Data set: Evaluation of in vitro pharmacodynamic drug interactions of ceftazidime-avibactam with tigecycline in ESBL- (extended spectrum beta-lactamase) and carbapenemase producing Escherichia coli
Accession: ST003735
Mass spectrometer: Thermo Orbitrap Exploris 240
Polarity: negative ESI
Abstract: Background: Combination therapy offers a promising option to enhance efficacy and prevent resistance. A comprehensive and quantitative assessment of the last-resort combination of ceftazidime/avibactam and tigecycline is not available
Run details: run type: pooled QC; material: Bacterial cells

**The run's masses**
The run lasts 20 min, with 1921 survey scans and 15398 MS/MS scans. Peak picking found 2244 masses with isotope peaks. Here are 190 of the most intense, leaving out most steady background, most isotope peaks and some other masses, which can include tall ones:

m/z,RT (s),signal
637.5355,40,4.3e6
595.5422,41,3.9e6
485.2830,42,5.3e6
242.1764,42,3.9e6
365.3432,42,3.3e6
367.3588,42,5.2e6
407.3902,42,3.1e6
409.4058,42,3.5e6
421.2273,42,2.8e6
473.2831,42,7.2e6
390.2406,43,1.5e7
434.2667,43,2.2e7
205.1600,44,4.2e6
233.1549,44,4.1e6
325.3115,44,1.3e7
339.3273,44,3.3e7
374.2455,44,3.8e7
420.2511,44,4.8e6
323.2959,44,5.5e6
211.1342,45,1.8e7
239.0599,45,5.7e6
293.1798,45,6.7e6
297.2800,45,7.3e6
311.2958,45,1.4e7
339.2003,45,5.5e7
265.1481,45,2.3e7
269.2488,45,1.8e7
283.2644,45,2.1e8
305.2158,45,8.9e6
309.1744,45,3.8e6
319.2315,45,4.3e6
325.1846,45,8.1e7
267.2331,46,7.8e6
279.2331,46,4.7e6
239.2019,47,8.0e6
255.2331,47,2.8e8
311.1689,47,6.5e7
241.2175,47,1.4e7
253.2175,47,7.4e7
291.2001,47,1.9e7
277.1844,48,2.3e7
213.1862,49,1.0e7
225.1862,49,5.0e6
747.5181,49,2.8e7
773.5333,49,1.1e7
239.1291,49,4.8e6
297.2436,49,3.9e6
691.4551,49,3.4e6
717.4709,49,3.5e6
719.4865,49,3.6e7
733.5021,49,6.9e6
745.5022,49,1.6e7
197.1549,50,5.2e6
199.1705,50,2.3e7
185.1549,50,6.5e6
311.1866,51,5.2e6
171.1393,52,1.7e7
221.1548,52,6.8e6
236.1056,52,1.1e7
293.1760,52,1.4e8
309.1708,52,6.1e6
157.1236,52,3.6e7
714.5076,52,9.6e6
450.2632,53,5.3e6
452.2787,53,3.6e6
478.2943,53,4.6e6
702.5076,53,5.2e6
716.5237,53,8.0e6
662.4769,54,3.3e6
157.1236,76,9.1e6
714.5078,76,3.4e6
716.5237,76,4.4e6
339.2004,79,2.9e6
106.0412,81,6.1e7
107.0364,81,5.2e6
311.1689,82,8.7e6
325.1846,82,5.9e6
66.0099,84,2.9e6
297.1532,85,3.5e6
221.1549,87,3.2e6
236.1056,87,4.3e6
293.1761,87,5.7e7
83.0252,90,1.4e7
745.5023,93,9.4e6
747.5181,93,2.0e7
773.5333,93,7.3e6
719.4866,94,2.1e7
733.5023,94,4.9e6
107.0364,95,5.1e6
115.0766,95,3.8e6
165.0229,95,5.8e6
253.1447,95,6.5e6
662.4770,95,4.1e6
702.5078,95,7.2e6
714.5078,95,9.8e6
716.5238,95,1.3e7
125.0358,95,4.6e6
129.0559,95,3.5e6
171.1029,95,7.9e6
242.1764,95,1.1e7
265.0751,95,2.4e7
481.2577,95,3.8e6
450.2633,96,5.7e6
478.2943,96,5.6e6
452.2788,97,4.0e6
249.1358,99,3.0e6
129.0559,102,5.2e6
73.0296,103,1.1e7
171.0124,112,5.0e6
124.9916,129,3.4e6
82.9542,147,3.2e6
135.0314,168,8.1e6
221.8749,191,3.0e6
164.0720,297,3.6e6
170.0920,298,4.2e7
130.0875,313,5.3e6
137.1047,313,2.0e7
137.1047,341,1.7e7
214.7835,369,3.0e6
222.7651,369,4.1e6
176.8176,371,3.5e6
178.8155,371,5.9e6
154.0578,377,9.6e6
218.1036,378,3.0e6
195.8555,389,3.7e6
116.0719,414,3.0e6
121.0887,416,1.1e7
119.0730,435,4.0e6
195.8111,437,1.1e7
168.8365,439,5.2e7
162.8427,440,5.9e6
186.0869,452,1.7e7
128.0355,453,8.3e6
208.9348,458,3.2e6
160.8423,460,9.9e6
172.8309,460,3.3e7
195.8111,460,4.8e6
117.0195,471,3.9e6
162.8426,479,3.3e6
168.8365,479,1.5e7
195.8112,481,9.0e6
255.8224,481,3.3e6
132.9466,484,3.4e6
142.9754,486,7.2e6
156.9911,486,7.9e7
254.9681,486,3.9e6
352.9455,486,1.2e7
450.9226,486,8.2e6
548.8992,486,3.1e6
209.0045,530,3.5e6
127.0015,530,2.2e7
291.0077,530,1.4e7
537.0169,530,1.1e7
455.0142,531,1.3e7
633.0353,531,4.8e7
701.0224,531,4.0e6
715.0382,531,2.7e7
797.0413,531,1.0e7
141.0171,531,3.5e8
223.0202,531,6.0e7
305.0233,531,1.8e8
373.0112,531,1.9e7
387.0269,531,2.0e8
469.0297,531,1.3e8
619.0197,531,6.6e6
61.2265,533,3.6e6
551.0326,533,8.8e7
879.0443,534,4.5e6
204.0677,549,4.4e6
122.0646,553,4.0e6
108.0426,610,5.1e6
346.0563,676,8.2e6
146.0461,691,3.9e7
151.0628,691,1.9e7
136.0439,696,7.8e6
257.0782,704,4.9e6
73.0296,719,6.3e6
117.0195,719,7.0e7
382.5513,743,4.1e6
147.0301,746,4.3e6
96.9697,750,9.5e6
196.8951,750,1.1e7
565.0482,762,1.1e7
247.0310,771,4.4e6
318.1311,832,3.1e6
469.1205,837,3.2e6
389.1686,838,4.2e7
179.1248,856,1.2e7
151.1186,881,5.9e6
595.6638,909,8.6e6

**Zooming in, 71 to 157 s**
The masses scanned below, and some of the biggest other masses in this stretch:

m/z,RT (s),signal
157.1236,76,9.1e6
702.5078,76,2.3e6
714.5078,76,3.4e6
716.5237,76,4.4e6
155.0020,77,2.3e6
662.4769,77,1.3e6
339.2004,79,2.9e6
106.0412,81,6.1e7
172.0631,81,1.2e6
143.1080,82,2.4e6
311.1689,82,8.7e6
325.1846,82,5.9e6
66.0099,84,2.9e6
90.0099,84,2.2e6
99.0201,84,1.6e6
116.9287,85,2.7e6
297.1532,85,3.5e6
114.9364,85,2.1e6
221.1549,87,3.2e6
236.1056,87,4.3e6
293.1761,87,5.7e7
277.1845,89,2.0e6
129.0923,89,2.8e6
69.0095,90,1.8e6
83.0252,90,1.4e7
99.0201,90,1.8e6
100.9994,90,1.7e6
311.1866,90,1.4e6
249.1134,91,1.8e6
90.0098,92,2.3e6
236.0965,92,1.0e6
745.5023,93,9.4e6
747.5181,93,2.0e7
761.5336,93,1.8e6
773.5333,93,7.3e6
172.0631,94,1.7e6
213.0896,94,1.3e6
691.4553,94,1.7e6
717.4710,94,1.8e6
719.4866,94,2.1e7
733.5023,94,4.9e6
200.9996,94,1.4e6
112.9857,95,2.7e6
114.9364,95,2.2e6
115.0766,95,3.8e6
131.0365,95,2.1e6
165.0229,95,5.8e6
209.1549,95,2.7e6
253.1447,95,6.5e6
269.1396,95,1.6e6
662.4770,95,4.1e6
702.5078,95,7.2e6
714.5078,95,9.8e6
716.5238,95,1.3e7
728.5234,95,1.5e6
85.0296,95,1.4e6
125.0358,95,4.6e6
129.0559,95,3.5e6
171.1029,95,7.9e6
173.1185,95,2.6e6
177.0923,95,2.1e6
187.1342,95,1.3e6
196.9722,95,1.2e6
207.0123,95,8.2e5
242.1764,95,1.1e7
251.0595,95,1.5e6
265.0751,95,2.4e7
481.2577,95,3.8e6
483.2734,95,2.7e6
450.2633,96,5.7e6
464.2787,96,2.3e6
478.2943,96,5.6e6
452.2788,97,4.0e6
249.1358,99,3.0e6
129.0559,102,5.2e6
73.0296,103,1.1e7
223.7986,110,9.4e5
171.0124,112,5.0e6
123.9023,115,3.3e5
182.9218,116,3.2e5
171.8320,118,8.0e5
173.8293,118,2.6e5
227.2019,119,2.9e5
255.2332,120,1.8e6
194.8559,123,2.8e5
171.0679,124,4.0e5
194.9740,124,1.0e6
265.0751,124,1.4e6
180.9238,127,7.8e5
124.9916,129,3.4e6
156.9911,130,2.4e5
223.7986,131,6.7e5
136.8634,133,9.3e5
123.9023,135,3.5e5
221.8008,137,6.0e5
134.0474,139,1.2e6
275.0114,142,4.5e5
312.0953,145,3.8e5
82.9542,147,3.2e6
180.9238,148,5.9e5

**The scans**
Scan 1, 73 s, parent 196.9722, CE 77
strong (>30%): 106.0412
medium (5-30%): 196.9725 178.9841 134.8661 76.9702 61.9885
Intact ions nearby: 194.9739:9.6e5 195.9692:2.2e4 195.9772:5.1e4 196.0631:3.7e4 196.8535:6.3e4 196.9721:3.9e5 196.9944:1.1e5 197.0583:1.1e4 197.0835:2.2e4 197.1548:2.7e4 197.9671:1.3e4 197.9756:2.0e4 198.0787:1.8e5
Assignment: Likely inorganic or metal-containing ion.

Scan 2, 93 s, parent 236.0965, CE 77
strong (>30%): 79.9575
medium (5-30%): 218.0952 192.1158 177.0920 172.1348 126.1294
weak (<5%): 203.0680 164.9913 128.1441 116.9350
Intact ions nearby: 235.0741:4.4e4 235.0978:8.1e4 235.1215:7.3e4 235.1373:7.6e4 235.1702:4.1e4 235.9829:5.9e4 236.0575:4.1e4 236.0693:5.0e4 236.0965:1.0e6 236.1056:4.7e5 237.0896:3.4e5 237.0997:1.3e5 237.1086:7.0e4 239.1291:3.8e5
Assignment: Ion C9H18NO4S-, likely [M-H]- of C9H19NO4S; structure open.
Structure candidates for C9H19NO4S [M-H]-, most likely first:
(dibutylamino)-oxomethanesulfonic acid, CCCCN(CCCC)C(=O)S(=O)(=O)O: 0.10
none of these: 0.90
Peaks:
172.1348 C9H18NO2- (O2S lost)
126.1294 C8H16N-

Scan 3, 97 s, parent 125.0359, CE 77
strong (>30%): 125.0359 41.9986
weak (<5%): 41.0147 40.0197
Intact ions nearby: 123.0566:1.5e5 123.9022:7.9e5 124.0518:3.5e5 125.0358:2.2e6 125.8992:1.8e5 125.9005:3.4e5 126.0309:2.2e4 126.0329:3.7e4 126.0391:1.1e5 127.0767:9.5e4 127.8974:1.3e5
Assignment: Ion formula C5H5N2O2-; adduct and structure open.
Structure candidates for C5H6N2O2 [M-H]-, most likely first:
Thymine, Cc1cnc(O)nc1O: 0.16
none of these: 0.84
Peaks:
125.0359 C5H5N2O2- precursor
41.9986 CNO- (C4H5NO lost)

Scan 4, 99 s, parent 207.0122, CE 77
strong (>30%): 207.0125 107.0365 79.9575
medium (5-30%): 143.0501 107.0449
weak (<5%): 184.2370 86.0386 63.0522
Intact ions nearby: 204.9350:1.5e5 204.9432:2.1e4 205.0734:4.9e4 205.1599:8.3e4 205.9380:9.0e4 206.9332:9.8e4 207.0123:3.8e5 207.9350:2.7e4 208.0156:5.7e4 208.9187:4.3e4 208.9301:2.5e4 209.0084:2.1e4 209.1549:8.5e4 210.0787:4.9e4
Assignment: Ion formula C10H7O3S-; adduct and structure open. This scan alone may not settle the call.

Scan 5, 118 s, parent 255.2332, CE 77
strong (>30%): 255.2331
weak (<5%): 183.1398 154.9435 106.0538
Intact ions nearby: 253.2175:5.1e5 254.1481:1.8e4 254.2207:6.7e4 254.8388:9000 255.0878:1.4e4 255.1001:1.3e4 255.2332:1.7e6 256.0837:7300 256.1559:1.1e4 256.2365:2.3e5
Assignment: Ion formula C16H31O2-; adduct and structure open. May be an in-source fragment.

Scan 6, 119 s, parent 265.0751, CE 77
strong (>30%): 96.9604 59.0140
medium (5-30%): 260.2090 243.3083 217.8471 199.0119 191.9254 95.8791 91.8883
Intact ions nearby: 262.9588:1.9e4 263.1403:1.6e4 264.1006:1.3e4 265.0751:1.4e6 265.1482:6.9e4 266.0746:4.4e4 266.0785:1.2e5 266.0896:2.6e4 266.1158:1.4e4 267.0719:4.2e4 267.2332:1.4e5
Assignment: Best ion formula, uncertain: C10H17O6S-.
Peaks:
96.9604 HO4S-
59.0140 C2H3O2-

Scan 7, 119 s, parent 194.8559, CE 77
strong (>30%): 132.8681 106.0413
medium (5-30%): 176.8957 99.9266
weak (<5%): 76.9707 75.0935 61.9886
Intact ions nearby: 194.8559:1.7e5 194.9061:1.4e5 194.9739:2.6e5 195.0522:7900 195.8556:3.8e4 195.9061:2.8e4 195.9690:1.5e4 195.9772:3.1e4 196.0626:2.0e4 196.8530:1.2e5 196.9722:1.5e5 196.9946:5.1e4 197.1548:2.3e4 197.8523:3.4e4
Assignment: Likely inorganic or metal-containing ion. This scan alone may not settle the call. The spectrum may be mixed.

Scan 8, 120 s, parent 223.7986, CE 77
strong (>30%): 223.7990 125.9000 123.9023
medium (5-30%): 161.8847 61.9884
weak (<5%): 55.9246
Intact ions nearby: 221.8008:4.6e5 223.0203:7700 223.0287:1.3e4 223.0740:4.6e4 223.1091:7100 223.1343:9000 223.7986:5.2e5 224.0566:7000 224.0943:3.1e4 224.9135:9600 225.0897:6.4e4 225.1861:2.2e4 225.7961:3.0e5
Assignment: Likely inorganic or metal-containing ion.

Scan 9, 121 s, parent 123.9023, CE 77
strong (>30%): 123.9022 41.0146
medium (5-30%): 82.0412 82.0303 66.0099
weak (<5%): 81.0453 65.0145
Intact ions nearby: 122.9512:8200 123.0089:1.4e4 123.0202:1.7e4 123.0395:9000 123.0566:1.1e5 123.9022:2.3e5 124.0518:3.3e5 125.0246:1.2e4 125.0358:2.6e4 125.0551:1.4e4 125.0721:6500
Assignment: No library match. Formula: undetermined. The spectrum may be mixed.

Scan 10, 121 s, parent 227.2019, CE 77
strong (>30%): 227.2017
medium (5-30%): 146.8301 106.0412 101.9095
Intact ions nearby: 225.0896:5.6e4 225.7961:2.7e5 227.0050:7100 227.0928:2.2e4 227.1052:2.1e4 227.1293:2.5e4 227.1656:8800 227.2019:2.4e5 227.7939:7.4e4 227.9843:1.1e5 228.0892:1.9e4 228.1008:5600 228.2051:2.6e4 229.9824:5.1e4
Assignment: Best ion formula, uncertain: C14H27O2-. May be an in-source fragment.

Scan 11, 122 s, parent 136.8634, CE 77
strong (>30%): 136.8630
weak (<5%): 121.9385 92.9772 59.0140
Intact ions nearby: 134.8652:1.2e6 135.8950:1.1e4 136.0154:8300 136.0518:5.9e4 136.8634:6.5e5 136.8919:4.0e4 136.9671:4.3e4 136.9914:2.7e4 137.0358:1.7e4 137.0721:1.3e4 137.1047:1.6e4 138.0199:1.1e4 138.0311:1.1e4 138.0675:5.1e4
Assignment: Likely inorganic or metal-containing ion. This scan alone may not settle the call.

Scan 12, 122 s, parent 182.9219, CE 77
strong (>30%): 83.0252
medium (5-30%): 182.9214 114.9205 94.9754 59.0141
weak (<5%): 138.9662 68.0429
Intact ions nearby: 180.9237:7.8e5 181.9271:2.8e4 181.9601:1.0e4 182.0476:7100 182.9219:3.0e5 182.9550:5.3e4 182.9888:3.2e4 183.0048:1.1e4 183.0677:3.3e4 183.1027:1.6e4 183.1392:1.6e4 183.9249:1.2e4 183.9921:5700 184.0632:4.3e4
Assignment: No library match. Formula: undetermined.

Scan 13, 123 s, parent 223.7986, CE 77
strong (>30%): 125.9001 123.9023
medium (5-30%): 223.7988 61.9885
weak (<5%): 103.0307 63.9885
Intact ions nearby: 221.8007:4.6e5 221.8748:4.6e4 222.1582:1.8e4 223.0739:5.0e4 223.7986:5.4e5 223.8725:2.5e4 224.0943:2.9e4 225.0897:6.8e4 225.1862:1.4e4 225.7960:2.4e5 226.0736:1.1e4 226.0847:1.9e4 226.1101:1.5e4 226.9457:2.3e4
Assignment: Likely inorganic or metal-containing ion.

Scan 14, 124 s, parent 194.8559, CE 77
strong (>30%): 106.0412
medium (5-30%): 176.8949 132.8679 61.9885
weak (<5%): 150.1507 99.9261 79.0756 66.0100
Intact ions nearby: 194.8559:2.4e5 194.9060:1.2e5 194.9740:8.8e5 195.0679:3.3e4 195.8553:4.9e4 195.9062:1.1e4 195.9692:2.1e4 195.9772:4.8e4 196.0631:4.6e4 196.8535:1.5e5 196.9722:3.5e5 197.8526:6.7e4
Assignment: Likely inorganic or metal-containing ion. This scan alone may not settle the call. The spectrum may be mixed.

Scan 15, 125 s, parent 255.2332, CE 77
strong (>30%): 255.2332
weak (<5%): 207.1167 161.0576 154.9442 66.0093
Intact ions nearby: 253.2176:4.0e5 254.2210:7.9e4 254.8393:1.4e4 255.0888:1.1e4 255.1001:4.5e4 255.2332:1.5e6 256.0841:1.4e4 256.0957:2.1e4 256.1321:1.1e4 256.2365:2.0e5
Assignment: Ion formula C16H31O2-; adduct and structure open. May be an in-source fragment.

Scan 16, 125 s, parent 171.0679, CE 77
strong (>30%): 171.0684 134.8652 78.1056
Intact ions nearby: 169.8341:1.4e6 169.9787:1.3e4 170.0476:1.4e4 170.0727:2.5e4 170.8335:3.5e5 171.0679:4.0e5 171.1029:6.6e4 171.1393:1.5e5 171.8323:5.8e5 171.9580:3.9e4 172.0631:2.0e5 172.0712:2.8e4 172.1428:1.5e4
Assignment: Best ion formula, uncertain: C9H7N4-. This scan alone may not settle the call. The spectrum may be mixed.

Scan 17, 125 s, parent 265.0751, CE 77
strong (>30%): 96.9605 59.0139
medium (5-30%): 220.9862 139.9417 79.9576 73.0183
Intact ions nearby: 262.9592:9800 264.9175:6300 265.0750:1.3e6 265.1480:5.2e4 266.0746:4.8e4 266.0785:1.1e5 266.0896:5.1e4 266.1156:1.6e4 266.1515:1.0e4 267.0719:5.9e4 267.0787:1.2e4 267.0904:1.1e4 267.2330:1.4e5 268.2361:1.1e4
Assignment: Ion C10H17O6S-, likely [M-H]- of C10H18O6S; structure open. This scan alone may not settle the call.
Peaks:
96.9605 HO4S-
59.0139 C2H3O2-

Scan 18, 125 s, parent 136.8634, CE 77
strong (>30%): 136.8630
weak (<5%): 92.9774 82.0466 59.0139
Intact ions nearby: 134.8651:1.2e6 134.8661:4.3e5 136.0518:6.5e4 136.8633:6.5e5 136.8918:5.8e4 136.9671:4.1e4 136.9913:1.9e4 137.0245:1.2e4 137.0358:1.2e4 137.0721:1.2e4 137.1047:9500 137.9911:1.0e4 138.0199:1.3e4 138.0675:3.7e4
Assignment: Likely inorganic or metal-containing ion. This scan alone may not settle the call.

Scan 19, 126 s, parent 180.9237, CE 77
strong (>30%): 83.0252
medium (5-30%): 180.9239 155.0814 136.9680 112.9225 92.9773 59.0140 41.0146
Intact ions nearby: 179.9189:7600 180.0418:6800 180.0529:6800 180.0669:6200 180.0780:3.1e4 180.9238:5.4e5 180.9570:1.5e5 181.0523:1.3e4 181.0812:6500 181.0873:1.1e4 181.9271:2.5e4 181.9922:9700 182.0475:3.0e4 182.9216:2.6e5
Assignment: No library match. Formula: undetermined.

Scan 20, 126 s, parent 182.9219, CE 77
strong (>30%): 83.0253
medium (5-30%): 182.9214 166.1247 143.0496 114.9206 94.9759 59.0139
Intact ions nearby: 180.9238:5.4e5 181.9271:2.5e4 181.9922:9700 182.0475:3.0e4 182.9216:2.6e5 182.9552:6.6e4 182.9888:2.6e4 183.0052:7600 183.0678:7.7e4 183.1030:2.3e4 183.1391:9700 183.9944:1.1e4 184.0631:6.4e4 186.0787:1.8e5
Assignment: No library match. Formula: undetermined.

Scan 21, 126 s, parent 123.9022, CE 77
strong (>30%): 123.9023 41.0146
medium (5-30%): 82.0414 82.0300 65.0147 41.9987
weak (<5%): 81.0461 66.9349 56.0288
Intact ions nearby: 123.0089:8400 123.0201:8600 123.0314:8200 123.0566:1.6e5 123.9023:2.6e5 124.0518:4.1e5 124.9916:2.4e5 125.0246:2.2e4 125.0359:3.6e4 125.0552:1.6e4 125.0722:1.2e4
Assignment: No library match. Formula: undetermined. The spectrum may be mixed.

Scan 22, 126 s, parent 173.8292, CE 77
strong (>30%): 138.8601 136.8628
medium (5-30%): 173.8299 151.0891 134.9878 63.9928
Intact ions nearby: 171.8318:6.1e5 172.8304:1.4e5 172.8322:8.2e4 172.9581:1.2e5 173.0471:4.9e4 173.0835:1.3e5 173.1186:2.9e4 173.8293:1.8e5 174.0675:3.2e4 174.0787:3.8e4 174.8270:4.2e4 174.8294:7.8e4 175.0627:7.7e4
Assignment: Likely inorganic or metal-containing ion.

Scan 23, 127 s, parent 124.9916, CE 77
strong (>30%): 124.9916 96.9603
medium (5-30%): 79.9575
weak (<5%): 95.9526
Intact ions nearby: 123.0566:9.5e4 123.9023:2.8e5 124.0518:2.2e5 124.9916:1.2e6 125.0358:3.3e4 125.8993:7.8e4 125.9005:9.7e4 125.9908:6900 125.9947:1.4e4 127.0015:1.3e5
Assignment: Likely Ethyl sulfate, CCOS(=O)(=O)O (C2H6O4S, [M-H]-). Likely class: Organic sulfuric acids and derivatives.
Structure candidates for C2H6O4S [M-H]-, most likely first:
Ethyl sulfate, CCOS(=O)(=O)O: 0.80
none of these: 0.20
Peaks:
124.9916 C2H5O4S- precursor
96.9603 HO4S- hydrogen sulfate

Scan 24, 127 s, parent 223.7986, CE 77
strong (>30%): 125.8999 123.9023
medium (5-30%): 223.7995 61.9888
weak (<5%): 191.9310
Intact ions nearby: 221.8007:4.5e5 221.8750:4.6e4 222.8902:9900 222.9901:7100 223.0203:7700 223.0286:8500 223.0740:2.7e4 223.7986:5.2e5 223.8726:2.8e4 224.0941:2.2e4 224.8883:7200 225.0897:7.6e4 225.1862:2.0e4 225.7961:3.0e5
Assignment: Likely inorganic or metal-containing ion.

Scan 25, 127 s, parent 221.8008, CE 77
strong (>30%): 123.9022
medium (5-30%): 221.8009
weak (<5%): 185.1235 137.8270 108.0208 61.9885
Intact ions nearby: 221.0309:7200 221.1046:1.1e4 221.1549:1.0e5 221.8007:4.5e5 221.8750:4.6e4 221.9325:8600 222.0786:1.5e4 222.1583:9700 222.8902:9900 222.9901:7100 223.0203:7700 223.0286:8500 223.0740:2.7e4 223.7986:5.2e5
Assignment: Likely inorganic or metal-containing ion.

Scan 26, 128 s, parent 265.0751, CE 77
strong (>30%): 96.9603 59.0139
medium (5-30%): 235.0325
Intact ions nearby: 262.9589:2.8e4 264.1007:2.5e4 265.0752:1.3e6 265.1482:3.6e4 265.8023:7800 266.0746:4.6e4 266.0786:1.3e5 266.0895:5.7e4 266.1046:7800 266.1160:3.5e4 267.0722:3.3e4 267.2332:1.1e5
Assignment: Best ion formula, uncertain: C10H17O6S-.
Peaks:
96.9603 HO4S-
59.0139 C2H3O2-

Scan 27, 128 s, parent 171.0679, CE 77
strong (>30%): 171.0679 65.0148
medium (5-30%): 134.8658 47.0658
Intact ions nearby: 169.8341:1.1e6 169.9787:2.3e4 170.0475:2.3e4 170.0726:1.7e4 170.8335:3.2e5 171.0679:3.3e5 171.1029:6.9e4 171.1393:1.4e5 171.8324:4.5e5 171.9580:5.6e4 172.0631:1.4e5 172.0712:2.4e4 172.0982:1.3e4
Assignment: Best ion formula, uncertain: C9H7N4-. The spectrum may be mixed.

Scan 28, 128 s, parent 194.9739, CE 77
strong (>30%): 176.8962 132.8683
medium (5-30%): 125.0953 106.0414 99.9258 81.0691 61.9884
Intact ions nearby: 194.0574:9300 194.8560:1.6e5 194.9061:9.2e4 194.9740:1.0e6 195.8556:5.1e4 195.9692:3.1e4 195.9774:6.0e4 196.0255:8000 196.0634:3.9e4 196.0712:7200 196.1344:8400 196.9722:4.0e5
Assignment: Likely inorganic or metal-containing ion.

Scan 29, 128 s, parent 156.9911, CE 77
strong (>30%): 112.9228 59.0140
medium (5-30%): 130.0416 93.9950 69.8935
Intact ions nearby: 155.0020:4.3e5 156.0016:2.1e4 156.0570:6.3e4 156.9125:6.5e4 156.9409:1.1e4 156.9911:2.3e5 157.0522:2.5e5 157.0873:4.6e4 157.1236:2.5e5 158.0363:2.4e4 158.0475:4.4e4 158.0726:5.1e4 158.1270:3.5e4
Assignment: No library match. Formula: undetermined. Neutral losses: H3PO4 to 59.0140. The spectrum may be mixed.

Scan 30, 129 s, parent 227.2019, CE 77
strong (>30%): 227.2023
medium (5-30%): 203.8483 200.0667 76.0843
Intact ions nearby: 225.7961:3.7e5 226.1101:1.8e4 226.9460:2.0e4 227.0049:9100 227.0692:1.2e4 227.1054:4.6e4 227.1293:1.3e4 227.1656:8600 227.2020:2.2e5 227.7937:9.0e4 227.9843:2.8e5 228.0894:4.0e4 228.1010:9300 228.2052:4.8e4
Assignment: Best ion formula, uncertain: C14H27O2-. May be an in-source fragment.

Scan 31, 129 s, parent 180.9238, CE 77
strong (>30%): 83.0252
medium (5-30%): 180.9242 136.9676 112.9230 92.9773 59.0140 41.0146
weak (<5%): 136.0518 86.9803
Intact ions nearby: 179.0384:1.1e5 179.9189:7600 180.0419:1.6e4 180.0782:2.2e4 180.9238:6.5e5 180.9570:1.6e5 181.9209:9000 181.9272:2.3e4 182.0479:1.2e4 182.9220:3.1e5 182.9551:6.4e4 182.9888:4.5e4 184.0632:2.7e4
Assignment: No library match. Formula: undetermined.

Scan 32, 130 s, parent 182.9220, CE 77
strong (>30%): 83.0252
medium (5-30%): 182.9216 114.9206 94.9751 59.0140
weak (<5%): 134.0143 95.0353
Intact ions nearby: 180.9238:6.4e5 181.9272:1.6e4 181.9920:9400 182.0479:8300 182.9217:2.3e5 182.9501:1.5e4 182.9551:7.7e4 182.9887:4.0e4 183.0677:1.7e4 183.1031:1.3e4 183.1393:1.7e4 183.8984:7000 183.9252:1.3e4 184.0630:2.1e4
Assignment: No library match. Formula: undetermined.

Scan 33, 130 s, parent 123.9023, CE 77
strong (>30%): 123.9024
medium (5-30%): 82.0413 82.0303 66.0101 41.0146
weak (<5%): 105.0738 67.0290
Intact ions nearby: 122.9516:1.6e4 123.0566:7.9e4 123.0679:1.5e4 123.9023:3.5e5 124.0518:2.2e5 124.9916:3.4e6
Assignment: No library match. Formula: undetermined.

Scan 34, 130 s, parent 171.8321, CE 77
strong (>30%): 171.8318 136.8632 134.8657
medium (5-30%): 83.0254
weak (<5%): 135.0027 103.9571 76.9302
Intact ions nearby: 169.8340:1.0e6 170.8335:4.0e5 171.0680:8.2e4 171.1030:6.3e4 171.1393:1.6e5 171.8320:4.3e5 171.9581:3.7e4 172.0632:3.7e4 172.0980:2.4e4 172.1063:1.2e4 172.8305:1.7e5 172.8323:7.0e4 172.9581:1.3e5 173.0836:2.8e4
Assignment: Likely inorganic or metal-containing ion. This scan alone may not settle the call.

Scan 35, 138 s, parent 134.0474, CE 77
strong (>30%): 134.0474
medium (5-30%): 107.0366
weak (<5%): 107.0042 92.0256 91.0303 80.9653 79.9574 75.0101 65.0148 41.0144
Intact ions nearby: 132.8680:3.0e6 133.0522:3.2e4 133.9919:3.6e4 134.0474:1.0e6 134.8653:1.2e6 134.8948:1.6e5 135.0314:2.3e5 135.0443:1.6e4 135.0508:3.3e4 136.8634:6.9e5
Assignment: Ion formula C5H4N5-; adduct and structure open.
Peaks:
134.0474 C5H4N5- precursor
107.0366 C4H3N4- (HCN lost)
92.0256 C4H2N3- (CH2N2 lost)
65.0148 C3HN2- (C2H3N3 lost)

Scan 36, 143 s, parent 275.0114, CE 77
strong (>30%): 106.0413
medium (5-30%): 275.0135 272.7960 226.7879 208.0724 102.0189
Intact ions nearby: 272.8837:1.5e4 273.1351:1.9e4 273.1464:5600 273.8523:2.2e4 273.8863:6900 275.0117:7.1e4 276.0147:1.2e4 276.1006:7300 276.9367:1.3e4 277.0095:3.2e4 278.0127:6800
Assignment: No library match. Candidate ion formulas, none certain: C9H9Cl2N4O2-, score 0.33.

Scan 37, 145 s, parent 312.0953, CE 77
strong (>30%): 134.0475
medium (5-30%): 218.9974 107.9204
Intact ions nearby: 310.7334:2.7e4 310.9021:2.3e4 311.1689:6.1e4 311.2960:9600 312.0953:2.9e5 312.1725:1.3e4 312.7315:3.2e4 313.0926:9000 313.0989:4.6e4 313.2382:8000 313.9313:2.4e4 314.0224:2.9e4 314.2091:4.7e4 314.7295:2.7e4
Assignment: Ion formula C11H14N5O6-; adduct and structure open.
Peaks:
134.0475 C5H4N5-

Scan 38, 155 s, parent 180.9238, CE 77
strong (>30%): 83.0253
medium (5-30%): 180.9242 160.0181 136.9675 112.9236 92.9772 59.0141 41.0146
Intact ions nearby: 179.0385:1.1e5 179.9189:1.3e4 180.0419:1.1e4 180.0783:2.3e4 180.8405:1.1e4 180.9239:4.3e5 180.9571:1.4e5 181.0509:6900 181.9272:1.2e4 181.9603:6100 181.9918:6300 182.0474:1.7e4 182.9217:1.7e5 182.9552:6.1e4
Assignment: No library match. Formula: undetermined.

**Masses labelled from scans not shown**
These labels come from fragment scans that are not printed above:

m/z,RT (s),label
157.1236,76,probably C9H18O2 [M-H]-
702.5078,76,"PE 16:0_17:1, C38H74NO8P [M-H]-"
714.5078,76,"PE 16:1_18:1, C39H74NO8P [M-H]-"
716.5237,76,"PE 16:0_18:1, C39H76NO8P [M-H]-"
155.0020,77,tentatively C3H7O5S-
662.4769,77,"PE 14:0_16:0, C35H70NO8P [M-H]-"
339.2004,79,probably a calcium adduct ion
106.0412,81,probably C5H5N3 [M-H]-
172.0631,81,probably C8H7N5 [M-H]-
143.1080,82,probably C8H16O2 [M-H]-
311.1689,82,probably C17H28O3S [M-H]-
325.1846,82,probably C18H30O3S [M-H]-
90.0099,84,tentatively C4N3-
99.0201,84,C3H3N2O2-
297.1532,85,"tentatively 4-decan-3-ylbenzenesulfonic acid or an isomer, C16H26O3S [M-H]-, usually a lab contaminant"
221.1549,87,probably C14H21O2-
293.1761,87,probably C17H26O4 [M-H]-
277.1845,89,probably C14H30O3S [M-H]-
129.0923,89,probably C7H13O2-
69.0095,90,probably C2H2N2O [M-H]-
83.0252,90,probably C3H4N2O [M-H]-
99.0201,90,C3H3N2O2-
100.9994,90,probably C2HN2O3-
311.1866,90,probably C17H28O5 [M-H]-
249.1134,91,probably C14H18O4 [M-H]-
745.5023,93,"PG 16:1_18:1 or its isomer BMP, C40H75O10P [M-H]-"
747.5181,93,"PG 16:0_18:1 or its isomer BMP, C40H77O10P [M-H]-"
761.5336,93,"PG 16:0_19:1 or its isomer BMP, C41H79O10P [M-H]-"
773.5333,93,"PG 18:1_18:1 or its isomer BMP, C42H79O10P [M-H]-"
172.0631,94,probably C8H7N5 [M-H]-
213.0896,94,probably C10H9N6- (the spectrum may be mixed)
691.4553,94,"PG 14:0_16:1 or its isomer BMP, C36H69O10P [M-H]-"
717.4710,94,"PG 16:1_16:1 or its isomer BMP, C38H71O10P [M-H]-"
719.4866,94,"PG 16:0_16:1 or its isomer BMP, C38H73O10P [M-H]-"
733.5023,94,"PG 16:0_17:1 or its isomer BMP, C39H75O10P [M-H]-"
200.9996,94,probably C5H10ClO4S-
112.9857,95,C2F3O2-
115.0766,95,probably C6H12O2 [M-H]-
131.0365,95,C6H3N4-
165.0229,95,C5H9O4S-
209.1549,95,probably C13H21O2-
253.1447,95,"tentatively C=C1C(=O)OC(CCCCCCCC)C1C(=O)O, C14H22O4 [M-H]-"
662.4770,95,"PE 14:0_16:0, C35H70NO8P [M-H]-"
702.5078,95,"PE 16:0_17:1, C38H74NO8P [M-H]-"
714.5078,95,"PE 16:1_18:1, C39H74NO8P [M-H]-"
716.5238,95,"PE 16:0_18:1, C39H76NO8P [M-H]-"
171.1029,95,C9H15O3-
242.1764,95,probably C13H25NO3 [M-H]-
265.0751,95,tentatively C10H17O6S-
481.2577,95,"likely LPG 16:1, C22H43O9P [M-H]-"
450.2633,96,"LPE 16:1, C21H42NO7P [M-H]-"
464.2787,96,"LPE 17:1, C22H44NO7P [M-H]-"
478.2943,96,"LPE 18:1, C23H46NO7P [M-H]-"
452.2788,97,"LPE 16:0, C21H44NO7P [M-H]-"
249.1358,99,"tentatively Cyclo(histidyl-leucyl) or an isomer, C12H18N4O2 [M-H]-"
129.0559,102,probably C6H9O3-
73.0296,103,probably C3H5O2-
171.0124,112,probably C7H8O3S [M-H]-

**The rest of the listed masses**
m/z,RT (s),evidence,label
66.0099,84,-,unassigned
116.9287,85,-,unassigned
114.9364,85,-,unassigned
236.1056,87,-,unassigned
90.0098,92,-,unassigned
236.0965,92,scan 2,probably C9H19NO4S [M-H]-
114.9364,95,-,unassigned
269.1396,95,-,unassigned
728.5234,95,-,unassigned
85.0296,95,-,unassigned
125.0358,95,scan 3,C5H5N2O2-
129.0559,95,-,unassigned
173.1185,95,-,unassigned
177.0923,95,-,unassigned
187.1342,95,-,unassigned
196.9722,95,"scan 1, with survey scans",probably an isotope peak of 194.9740
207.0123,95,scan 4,probably C10H7O3S-
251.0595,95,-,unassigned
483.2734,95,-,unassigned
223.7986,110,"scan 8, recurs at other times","probably an inorganic or metal-containing ion (perhaps background, or a peak's tail)"
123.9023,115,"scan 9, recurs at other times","unassigned (perhaps background, or a peak's tail)"
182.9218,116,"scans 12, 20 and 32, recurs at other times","unassigned (perhaps background, or a peak's tail)"
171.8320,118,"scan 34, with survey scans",probably an isotope peak of 169.8341
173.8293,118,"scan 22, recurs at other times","probably an inorganic or metal-containing ion (perhaps background, or a peak's tail)"
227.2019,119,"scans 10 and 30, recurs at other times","tentatively C14H27O2- (perhaps background, or a peak's tail)"
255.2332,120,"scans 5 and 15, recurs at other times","probably C16H31O2- (perhaps background, or a peak's tail)"
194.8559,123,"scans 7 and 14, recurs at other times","probably an inorganic or metal-containing ion (perhaps background, or a peak's tail)"
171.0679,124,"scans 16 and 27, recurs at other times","tentatively C9H7N4- (the spectrum may be mixed) (perhaps background, or a peak's tail)"
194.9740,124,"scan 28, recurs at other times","probably an inorganic or metal-containing ion (perhaps background, or a peak's tail)"
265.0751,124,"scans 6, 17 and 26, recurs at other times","probably C10H18O6S [M-H]- (perhaps background, or a peak's tail)"
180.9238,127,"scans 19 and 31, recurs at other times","unassigned (perhaps background, or a peak's tail)"
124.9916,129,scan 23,"likely Ethyl sulfate, C2H6O4S [M-H]-"
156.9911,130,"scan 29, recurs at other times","unassigned (perhaps background, or a peak's tail)"
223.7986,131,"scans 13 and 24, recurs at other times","probably an inorganic or metal-containing ion (perhaps background, or a peak's tail)"
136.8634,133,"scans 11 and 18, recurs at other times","probably an inorganic or metal-containing ion (perhaps background, or a peak's tail)"
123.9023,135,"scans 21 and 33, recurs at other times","unassigned (perhaps background, or a peak's tail)"
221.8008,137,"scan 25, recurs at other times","probably an inorganic or metal-containing ion (perhaps background, or a peak's tail)"
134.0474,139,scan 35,C5H4N5-
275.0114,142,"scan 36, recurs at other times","unassigned (perhaps background, or a peak's tail)"
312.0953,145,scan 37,C11H14N5O6-
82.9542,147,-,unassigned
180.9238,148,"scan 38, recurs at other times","unassigned (perhaps background, or a peak's tail)"